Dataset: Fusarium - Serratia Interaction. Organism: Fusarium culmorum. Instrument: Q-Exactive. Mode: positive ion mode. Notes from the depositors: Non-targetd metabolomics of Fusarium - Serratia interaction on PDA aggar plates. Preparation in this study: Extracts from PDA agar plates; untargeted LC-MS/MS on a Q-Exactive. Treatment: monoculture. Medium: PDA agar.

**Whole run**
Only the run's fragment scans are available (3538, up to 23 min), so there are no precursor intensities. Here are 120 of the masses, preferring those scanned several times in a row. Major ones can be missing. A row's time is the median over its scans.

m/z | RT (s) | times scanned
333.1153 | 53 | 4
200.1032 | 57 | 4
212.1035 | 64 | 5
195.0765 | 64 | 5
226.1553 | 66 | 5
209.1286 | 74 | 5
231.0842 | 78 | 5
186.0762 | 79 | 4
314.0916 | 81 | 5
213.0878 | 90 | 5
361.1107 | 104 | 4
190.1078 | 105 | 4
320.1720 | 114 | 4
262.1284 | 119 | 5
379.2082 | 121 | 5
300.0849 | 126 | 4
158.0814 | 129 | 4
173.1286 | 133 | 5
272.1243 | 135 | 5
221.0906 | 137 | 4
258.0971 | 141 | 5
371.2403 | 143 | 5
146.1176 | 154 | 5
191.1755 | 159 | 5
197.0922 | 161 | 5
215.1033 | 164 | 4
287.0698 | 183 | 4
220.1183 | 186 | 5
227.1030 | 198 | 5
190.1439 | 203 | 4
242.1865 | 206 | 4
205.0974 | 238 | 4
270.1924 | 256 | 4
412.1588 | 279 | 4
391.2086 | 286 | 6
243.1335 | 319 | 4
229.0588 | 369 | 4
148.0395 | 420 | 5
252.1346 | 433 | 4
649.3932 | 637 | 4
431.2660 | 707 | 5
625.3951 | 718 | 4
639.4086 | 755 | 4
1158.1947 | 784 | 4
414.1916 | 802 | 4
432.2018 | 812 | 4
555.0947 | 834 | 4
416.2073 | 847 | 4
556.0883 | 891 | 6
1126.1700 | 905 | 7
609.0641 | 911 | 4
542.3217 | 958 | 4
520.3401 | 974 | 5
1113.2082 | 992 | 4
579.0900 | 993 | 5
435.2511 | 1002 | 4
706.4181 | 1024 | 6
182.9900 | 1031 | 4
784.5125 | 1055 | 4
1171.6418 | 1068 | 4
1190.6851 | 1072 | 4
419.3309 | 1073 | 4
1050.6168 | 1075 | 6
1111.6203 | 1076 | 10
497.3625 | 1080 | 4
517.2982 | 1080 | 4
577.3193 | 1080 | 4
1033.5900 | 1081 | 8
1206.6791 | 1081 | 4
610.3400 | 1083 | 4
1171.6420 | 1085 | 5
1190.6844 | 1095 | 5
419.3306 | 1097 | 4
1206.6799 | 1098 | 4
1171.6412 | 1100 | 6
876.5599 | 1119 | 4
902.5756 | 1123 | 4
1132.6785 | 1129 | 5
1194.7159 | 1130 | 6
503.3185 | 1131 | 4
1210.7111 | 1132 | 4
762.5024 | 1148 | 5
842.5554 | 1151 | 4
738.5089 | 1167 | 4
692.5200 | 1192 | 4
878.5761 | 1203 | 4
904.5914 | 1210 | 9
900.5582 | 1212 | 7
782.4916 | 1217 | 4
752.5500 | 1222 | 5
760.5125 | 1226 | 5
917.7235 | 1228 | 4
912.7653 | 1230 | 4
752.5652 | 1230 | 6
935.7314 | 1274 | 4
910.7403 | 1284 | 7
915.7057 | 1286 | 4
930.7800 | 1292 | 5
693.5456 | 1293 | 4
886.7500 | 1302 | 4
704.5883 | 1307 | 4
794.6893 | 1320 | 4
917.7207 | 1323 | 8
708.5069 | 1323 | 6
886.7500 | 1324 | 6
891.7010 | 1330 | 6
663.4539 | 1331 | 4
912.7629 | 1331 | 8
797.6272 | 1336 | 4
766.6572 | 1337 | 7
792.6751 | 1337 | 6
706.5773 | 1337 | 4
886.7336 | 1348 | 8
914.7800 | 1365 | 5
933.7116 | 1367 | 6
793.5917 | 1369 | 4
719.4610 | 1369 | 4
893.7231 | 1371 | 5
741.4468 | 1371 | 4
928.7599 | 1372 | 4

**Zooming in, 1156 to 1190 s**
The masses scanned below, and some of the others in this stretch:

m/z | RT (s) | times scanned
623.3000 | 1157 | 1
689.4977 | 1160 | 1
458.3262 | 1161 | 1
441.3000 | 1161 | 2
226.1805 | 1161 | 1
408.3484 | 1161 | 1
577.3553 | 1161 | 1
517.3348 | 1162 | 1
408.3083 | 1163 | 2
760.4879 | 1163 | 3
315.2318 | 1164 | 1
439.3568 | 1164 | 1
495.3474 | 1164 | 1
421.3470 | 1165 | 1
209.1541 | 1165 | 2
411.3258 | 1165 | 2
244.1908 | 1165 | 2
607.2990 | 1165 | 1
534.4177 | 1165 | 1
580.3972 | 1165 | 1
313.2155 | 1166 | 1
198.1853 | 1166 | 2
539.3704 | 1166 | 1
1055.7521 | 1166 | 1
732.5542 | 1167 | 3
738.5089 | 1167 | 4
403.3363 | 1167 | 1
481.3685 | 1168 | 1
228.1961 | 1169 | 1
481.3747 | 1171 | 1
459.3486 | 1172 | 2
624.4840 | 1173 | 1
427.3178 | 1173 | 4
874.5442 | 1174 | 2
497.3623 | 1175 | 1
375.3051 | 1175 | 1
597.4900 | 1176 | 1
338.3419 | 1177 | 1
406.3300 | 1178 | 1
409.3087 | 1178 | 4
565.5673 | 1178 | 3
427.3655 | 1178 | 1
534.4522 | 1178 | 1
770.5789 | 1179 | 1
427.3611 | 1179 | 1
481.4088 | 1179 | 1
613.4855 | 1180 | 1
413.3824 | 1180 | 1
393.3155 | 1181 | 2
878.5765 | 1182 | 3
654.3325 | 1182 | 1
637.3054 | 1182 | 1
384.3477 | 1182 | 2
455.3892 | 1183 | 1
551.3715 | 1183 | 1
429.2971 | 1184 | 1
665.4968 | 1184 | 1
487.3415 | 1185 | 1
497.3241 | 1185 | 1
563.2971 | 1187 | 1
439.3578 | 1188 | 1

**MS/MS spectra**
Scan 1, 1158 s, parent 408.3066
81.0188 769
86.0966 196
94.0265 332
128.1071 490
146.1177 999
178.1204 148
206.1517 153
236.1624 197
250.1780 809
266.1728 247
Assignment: Fragments with one fitting formula: 146.1177 C7H16NO2+, 128.1071 C7H14NO+, 86.0966 C5H12N+. Commonly read as 86.0966 (leucine or isoleucine immonium), though other structures fit. Formula: undetermined. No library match.

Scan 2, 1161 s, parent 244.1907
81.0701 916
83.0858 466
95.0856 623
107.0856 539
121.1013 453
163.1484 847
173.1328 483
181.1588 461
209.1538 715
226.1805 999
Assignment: The ion is C13H26NO3+. Estimated probability 1.00.
Chance of each structure for C13H25NO3 [M+H]+: 13-amino-13-oxotridecanoic acid, NC(=O)CCCCCCCCCCCC(=O)O (in silico) 13% | not listed 87%

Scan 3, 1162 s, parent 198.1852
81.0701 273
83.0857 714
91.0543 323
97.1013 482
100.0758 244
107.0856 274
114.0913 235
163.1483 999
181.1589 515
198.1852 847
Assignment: The ion is C12H24NO+. May be an in-source fragment. Estimated probability 1.00.

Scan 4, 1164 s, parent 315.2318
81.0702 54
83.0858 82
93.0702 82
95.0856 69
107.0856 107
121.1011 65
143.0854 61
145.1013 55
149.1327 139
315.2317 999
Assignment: The ion is C21H31O2+. Estimated probability 0.99.

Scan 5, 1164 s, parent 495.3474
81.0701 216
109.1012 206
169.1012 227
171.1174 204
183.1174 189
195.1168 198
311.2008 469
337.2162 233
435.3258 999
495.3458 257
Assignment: The ion is C32H47O4+. Estimated probability 0.98.
Chance of each structure for C32H48O5 [M+H-H2O]+: Ganoderic Acid X, CC(=O)OC1CC(C(C)CCC=C(C)C(=O)O)C2(C)CC=C3C(=CCC4C3(C)CCC(O)C4(C)C)C12C 9% | Ganoderic acid Mf, CC(=O)OC1CCC2(C)C3=CCC4(C)C(C(C)CCC=C(C)C(=O)O)CC(O)C4(C)C3=CCC2C1(C)C 5% | not listed 86%

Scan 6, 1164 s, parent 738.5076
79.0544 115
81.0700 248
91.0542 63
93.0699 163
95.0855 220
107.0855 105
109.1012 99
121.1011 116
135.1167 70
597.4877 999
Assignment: [M+H]+ of PE 36:5, C41H72NO8P (rule-based lipid annotation).

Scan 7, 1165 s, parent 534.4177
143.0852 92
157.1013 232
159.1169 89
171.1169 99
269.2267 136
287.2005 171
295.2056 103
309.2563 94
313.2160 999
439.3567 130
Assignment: Tentative composition C32H56NO5+. This ion alone may not settle the call. Much of the strong signal is not assigned to this ion.

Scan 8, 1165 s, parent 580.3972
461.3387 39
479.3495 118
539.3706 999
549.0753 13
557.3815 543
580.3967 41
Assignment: Tentative composition C34H55NNaO5+. This ion alone may not settle the call. Estimated probability 0.60.

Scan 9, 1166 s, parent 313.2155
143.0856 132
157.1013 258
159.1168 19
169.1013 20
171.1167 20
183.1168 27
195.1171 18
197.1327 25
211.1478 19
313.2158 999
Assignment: The ion is C21H29O2+. Estimated probability 0.95.
Chance of each structure for C21H28O2 [M+H]+: Tibolone, C#CC1(O)CCC2C3C(C)CC4=C(CCC(=O)C4)C3CCC21C 24% | C#CC1(O)CCC2C3CC=C4CC(O)C=CC4(C)C3CCC21C 18% | CC(=O)C1CCC2c3cc4c(c(C)c3CCC12C)CC(O)CC4 4% | not listed 54%

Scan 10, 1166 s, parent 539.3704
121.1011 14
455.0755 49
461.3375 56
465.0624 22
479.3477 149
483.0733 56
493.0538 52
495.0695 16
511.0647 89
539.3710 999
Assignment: Neutral losses: C2H4O2 to 479.3477. C32H52NaO5+; most likely C32H52O5 as [M+Na]+. No structure assigned.

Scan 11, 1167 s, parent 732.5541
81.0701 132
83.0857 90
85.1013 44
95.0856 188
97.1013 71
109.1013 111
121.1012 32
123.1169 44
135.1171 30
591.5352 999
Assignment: Level 3: PE 35:1 | C40H78NO8P | [M+H]+.

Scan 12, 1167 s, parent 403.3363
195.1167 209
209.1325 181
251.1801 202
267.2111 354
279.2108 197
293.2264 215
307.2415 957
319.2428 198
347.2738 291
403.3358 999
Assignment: Neutral losses: C4H8 to 347.2738. Tentative composition C30H43+. Estimated probability 0.53.

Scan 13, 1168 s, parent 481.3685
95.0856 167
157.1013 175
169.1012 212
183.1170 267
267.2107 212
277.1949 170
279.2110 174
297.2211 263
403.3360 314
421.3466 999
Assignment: The ion is C32H49O3+. Estimated probability 1.00.

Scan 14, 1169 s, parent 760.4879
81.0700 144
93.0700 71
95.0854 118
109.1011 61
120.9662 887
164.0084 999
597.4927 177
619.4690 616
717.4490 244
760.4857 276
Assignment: Comes out with scan 6, and together they fit one molecule, C41H72NO8P, as [M+H]+ there and [M+Na]+ here. So this ion is probably C41H72NNaO8P+.

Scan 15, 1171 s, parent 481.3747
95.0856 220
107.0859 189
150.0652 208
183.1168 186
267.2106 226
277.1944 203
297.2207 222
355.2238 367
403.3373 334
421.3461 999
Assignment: Fragments with one fitting formula: 107.0859 C8H11+, 95.0856 C7H11+. Formula: undetermined. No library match.

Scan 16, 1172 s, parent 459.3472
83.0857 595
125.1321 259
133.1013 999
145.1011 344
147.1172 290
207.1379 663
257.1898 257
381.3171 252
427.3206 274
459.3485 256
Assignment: The ion is C29H47O4+. Estimated probability 0.99.

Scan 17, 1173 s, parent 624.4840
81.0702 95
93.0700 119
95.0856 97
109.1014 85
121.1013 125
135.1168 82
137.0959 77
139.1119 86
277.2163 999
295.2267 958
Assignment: Tentative composition C36H66NO7+. Estimated probability 0.61.

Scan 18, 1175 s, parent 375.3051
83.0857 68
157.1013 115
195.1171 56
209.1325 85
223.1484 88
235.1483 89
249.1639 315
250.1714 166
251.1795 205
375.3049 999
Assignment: The ion is C28H39+. This scan alone may not settle the call. Estimated probability 0.90.

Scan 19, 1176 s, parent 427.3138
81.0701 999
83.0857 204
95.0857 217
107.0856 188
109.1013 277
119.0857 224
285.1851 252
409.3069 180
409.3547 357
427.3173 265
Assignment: Fragments with one fitting formula: 119.0857 C9H11+, 109.1013 C8H13+, 95.0857 C7H11+, 83.0857 C6H11+, 81.0701 C6H9+. Formula: undetermined. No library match.

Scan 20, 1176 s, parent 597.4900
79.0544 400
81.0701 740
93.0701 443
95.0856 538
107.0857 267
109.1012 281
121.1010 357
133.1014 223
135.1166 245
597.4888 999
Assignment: The ion is C39H65O4+. Estimated probability 1.00. Likely class: Glycerolipids.

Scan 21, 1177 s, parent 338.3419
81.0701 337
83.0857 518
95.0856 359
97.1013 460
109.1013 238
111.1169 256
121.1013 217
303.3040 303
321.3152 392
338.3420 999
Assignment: The ion is C22H44NO+. Estimated probability 1.00. Likely class: Fatty Acyls.

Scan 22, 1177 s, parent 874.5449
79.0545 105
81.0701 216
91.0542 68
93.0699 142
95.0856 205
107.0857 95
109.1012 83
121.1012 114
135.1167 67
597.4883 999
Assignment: Fragments are those of a phosphatidylinositol. Mass fits PI 36:5, C45H77O13P, as [M+NH4]+.

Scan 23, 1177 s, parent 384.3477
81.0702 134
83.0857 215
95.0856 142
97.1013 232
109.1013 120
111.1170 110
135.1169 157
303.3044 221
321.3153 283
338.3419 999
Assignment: C23H46NO3+; most likely C23H45NO3 as [M+H]+. No structure assigned. Estimated probability 0.98.
Chance of each structure for C23H45NO3 [M+H]+: 23-amino-23-oxotricosanoic acid, NC(=O)CCCCCCCCCCCCCCCCCCCCCC(=O)O 14% | not listed 86%

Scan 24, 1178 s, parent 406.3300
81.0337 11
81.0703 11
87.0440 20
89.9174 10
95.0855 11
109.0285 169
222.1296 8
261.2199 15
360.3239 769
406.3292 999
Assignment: Appears at about the same time as scan 23, and the two masses fit one molecule, C23H45NO3, as [M+H]+ there and [M+Na]+ here. The ion is then C23H45NNaO3+.
Chance of each structure for C23H45NO3 [M+Na]+: Serinolamide A, CCCCCCCCCCCCCC=CCCC(=O)N(C)C(CO)COC 28% | N-Stearoyl valine, CCCCCCCCCCCCCCCCCC(=O)NC(C(=O)O)C(C)C 5% | not listed 67%

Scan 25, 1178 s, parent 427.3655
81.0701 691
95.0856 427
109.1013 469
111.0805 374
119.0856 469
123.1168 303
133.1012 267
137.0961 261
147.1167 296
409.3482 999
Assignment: Fragments with one fitting formula: 119.0856 C9H11+, 111.0805 C7H11O+, 109.1013 C8H13+, 95.0856 C7H11+, 81.0701 C6H9+. Formula: undetermined. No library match.

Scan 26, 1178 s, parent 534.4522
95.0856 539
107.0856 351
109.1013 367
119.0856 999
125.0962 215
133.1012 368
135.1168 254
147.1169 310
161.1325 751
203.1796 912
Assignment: C33H60NO4+; most likely C33H56O4 as [M+NH4]+. No structure assigned. Estimated probability 0.88.

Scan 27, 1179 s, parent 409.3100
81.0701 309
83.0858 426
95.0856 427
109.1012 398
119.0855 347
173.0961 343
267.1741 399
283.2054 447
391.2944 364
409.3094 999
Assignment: The ion is C28H41O2+. Estimated probability 0.99.

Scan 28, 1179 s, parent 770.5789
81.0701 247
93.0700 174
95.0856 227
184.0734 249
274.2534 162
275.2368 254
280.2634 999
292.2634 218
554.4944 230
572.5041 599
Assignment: A weak lead: HexCer 37:3;O4, C43H79NO10, [M+H]+. Estimated probability 0.81.

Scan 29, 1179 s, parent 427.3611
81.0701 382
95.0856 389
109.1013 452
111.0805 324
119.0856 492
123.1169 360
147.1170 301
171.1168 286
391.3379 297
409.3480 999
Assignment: Precursor ion composition C26H51O2S+; no structure assigned.

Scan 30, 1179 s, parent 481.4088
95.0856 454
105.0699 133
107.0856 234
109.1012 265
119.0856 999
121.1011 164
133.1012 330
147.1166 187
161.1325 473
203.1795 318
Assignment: Fragments with one fitting formula: 161.1325 C12H17+, 133.1012 C10H13+, 119.0856 C9H11+, 109.1012 C8H13+, 95.0856 C7H11+. Formula candidates: C30H57O2S+ 0.19. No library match.

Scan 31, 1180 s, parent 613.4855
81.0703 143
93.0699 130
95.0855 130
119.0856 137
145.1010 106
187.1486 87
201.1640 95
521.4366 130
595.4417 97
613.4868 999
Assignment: Tentative composition C39H65O5+.

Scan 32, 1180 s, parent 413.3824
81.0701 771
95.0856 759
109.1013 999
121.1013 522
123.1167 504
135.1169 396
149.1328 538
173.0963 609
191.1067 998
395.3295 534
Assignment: Fragments with one fitting formula: 149.1328 C11H17+, 121.1013 C9H13+, 109.1013 C8H13+, 95.0856 C7H11+, 81.0701 C6H9+. Formula: undetermined. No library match.

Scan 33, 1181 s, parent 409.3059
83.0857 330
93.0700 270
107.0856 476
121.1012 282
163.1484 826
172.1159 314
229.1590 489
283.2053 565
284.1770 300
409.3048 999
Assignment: Fragments with one fitting formula: 163.1484 C12H19+, 121.1012 C9H13+, 107.0856 C8H11+, 93.0700 C7H9+, 83.0857 C6H11+. Formula: undetermined. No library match.

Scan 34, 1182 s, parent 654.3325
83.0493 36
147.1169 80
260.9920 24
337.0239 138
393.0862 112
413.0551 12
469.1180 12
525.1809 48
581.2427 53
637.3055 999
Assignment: Neutral losses: NH3 to 637.3055. Tentatively CC(C)(C)c1ccc(OP2(=O)OCC3(CO2)COP(=O)(Oc2ccc(C(C)(C)C)cc2C(C)(C)C)OC3)c(C(C)(C)C)c1 (C33H50O8P2, [M+NH4]+). Estimated probability 0.61.
Chance of each structure for C33H50O8P2 [M+NH4]+: CC(C)(C)c1ccc(OP2(=O)OCC3(CO2)COP(=O)(Oc2ccc(C(C)(C)C)cc2C(C)(C)C)OC3)c(C(C)(C)C)c1 61% | not listed 39%

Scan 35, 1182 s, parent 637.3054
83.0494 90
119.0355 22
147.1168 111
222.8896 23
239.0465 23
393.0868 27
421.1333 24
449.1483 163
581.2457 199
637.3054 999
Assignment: Elutes with scan 34, and the two masses fit one molecule, C33H50O8P2, as [M+NH4]+ there and [M+H]+ here. So this ion is probably C33H51O8P2+.
Chance of each structure for C33H50O8P2 [M+H]+: CC(C)(C)c1ccc(OP2(=O)OCC3(CO2)COP(=O)(Oc2ccc(C(C)(C)C)cc2C(C)(C)C)OC3)c(C(C)(C)C)c1 27% | not listed 73%

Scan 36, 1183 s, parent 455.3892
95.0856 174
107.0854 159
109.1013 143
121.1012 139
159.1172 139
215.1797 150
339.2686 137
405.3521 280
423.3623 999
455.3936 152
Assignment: Neutral losses: CH4O to 423.3623. Fragments with one fitting formula: 159.1172 C12H15+, 121.1012 C9H13+, 109.1013 C8H13+, 107.0854 C8H11+, 95.0856 C7H11+. Formula candidates: C31H51O2+ 0.90. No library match.

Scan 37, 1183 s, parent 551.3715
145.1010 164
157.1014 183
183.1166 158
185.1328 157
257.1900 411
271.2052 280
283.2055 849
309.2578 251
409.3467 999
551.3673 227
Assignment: Fragments with one fitting formula: 157.1014 C12H13+, 145.1010 C11H13+. Formula candidates: C35H51O5+ 0.20; C30H51N2O7+ 0.09. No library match.

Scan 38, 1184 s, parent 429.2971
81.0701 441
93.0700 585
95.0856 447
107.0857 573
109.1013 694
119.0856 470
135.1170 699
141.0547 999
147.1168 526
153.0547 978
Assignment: Tentative composition C20H46O7P+. May be an in-source fragment. Estimated probability 0.58.

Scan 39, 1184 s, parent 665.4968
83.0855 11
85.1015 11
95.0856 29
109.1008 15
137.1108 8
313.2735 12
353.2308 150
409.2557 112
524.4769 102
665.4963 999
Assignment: Neutral losses: C2H8NO4P to 524.4769. Tentative composition C35H71NO8P+. What was isolated is the M+1 isotope of that ion.

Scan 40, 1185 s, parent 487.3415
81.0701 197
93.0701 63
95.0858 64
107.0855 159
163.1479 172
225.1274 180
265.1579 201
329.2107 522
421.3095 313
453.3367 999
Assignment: The ion is C30H47O5+. Estimated probability 0.96.

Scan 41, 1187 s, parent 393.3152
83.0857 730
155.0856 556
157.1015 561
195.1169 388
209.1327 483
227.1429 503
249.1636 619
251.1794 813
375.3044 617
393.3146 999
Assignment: The ion is C28H41O+. Estimated probability 0.97.

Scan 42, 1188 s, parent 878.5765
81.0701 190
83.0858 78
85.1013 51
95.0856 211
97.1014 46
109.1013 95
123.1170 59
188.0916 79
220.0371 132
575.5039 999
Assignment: [M+H]+ of C45H84NO13P; a weak lead is CCCCCC=CCC=CCCCCCCCC(=O)OC(COC(=O)CCCCCCCCCCCCCCC)COP(=O)(O)OCCNCC1(O)OCC(O)C(O)C1O or something close to it. Estimated probability 0.58. Likely class: Glycerophospholipids. This scan alone may not settle the call.

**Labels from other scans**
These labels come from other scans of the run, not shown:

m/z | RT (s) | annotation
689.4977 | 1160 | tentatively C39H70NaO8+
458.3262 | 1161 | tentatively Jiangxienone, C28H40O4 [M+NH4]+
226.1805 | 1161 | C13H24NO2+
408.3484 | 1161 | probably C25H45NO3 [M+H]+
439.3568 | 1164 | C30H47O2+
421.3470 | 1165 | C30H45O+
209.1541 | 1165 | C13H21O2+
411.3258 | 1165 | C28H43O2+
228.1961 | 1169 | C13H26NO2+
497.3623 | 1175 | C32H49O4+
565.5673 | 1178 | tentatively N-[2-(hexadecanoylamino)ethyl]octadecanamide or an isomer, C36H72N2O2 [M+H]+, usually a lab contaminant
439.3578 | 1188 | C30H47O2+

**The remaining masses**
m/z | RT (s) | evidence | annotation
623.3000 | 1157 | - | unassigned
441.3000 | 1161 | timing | probably [M+H]+ of the molecule that gives 458.3262 (tentatively Jiangxienone)
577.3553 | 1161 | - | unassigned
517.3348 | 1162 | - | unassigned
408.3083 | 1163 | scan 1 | unassigned
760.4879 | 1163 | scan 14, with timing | probably [M+Na]+ of the molecule that gives 738.5089 (PE 36:5)
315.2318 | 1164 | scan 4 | C21H31O2+
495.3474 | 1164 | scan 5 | C32H47O4+
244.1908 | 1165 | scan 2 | C13H26NO3+
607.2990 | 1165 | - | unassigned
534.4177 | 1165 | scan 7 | tentatively C32H56NO5+ (the spectrum may be mixed)
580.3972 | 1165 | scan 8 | tentatively C34H55NNaO5+
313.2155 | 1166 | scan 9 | C21H29O2+
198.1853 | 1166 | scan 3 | C12H24NO+
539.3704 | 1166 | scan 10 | probably C32H52O5 [M+Na]+
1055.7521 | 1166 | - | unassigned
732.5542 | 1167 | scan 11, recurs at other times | PE 35:1, C40H78NO8P [M+H]+ (perhaps background, or a peak's tail)
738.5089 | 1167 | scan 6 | PE 36:5, C41H72NO8P [M+H]+
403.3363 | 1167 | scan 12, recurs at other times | tentatively C30H43+ (perhaps background, or a peak's tail)
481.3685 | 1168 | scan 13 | C32H49O3+
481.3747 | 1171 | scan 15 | unassigned
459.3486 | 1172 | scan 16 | C29H47O4+
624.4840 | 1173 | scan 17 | tentatively C36H66NO7+
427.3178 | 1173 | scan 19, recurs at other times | unassigned (perhaps background, or a peak's tail)
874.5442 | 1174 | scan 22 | PI 36:5, C45H77O13P [M+NH4]+
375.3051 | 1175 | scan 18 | probably C28H39+
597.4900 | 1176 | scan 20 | C39H65O4+
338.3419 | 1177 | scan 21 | C22H44NO+
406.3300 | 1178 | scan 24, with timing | probably [M+Na]+ of the molecule that gives 384.3477 (C23H45NO3)
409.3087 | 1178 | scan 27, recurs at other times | C28H41O2+ (perhaps background, or a peak's tail)
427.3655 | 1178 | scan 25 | unassigned
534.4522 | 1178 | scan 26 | probably C33H56O4 [M+NH4]+
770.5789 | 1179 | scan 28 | tentatively HexCer 37:3;O4, C43H79NO10 [M+H]+
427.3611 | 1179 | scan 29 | C26H51O2S+
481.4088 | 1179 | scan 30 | unassigned
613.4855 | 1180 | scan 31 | tentatively C39H65O5+
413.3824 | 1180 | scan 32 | unassigned
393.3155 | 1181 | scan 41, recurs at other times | C28H41O+ (perhaps background, or a peak's tail)
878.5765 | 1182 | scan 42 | tentatively CCCCCC=CCC=CCCCCCCCC(=O)OC(COC(=O)CCCCCCCCCCCCCCC)COP(=O)(O)OCCNCC1(O)OCC(O)C(O)C1O or an isomer, C45H84NO13P [M+H]+
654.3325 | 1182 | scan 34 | tentatively CC(C)(C)c1ccc(OP2(=O)OCC3(CO2)COP(=O)(Oc2ccc(C(C)(C)C)cc2C(C)(C)C)OC3)c(C(C)(C)C)c1, C33H50O8P2 [M+NH4]+, usually a lab contaminant
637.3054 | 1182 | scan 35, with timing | probably [M+H]+ of the molecule that gives 654.3325 (C33H50O8P2), usually a lab contaminant
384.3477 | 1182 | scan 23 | probably C23H45NO3 [M+H]+
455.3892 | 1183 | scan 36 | unassigned
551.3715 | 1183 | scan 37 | unassigned
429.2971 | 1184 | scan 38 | tentatively C20H46O7P+
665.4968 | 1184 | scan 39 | perhaps an isotope peak of C35H71NO8P+
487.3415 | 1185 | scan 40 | C30H47O5+
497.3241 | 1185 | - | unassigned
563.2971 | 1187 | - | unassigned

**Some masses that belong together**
- At 1161 s, 2 masses probably come from one molecule, tentatively Jiangxienone (C28H40O4): 458.3262 [M+NH4]+ and 441.3000 [M+H]+.
- At 1167 s, 2 masses probably come from one molecule, PE 36:5 (C41H72NO8P): 738.5089 [M+H]+ and 760.4879 [M+Na]+.
- At 1182 s, 2 masses probably come from one molecule, tentatively CC(C)(C)c1ccc(OP2(=O)OCC3(CO2)COP(=O)(Oc2ccc(C(C)(C)C)cc2C(C)(C)C)OC3)c(C(C)(C)C)c1 (C33H50O8P2), usually a lab contaminant: 654.3325 [M+NH4]+ and 637.3054 [M+H]+.
- At 1182 s, 2 masses probably come from one molecule, C23H45NO3: 384.3477 [M+H]+ and 406.3300 [M+Na]+.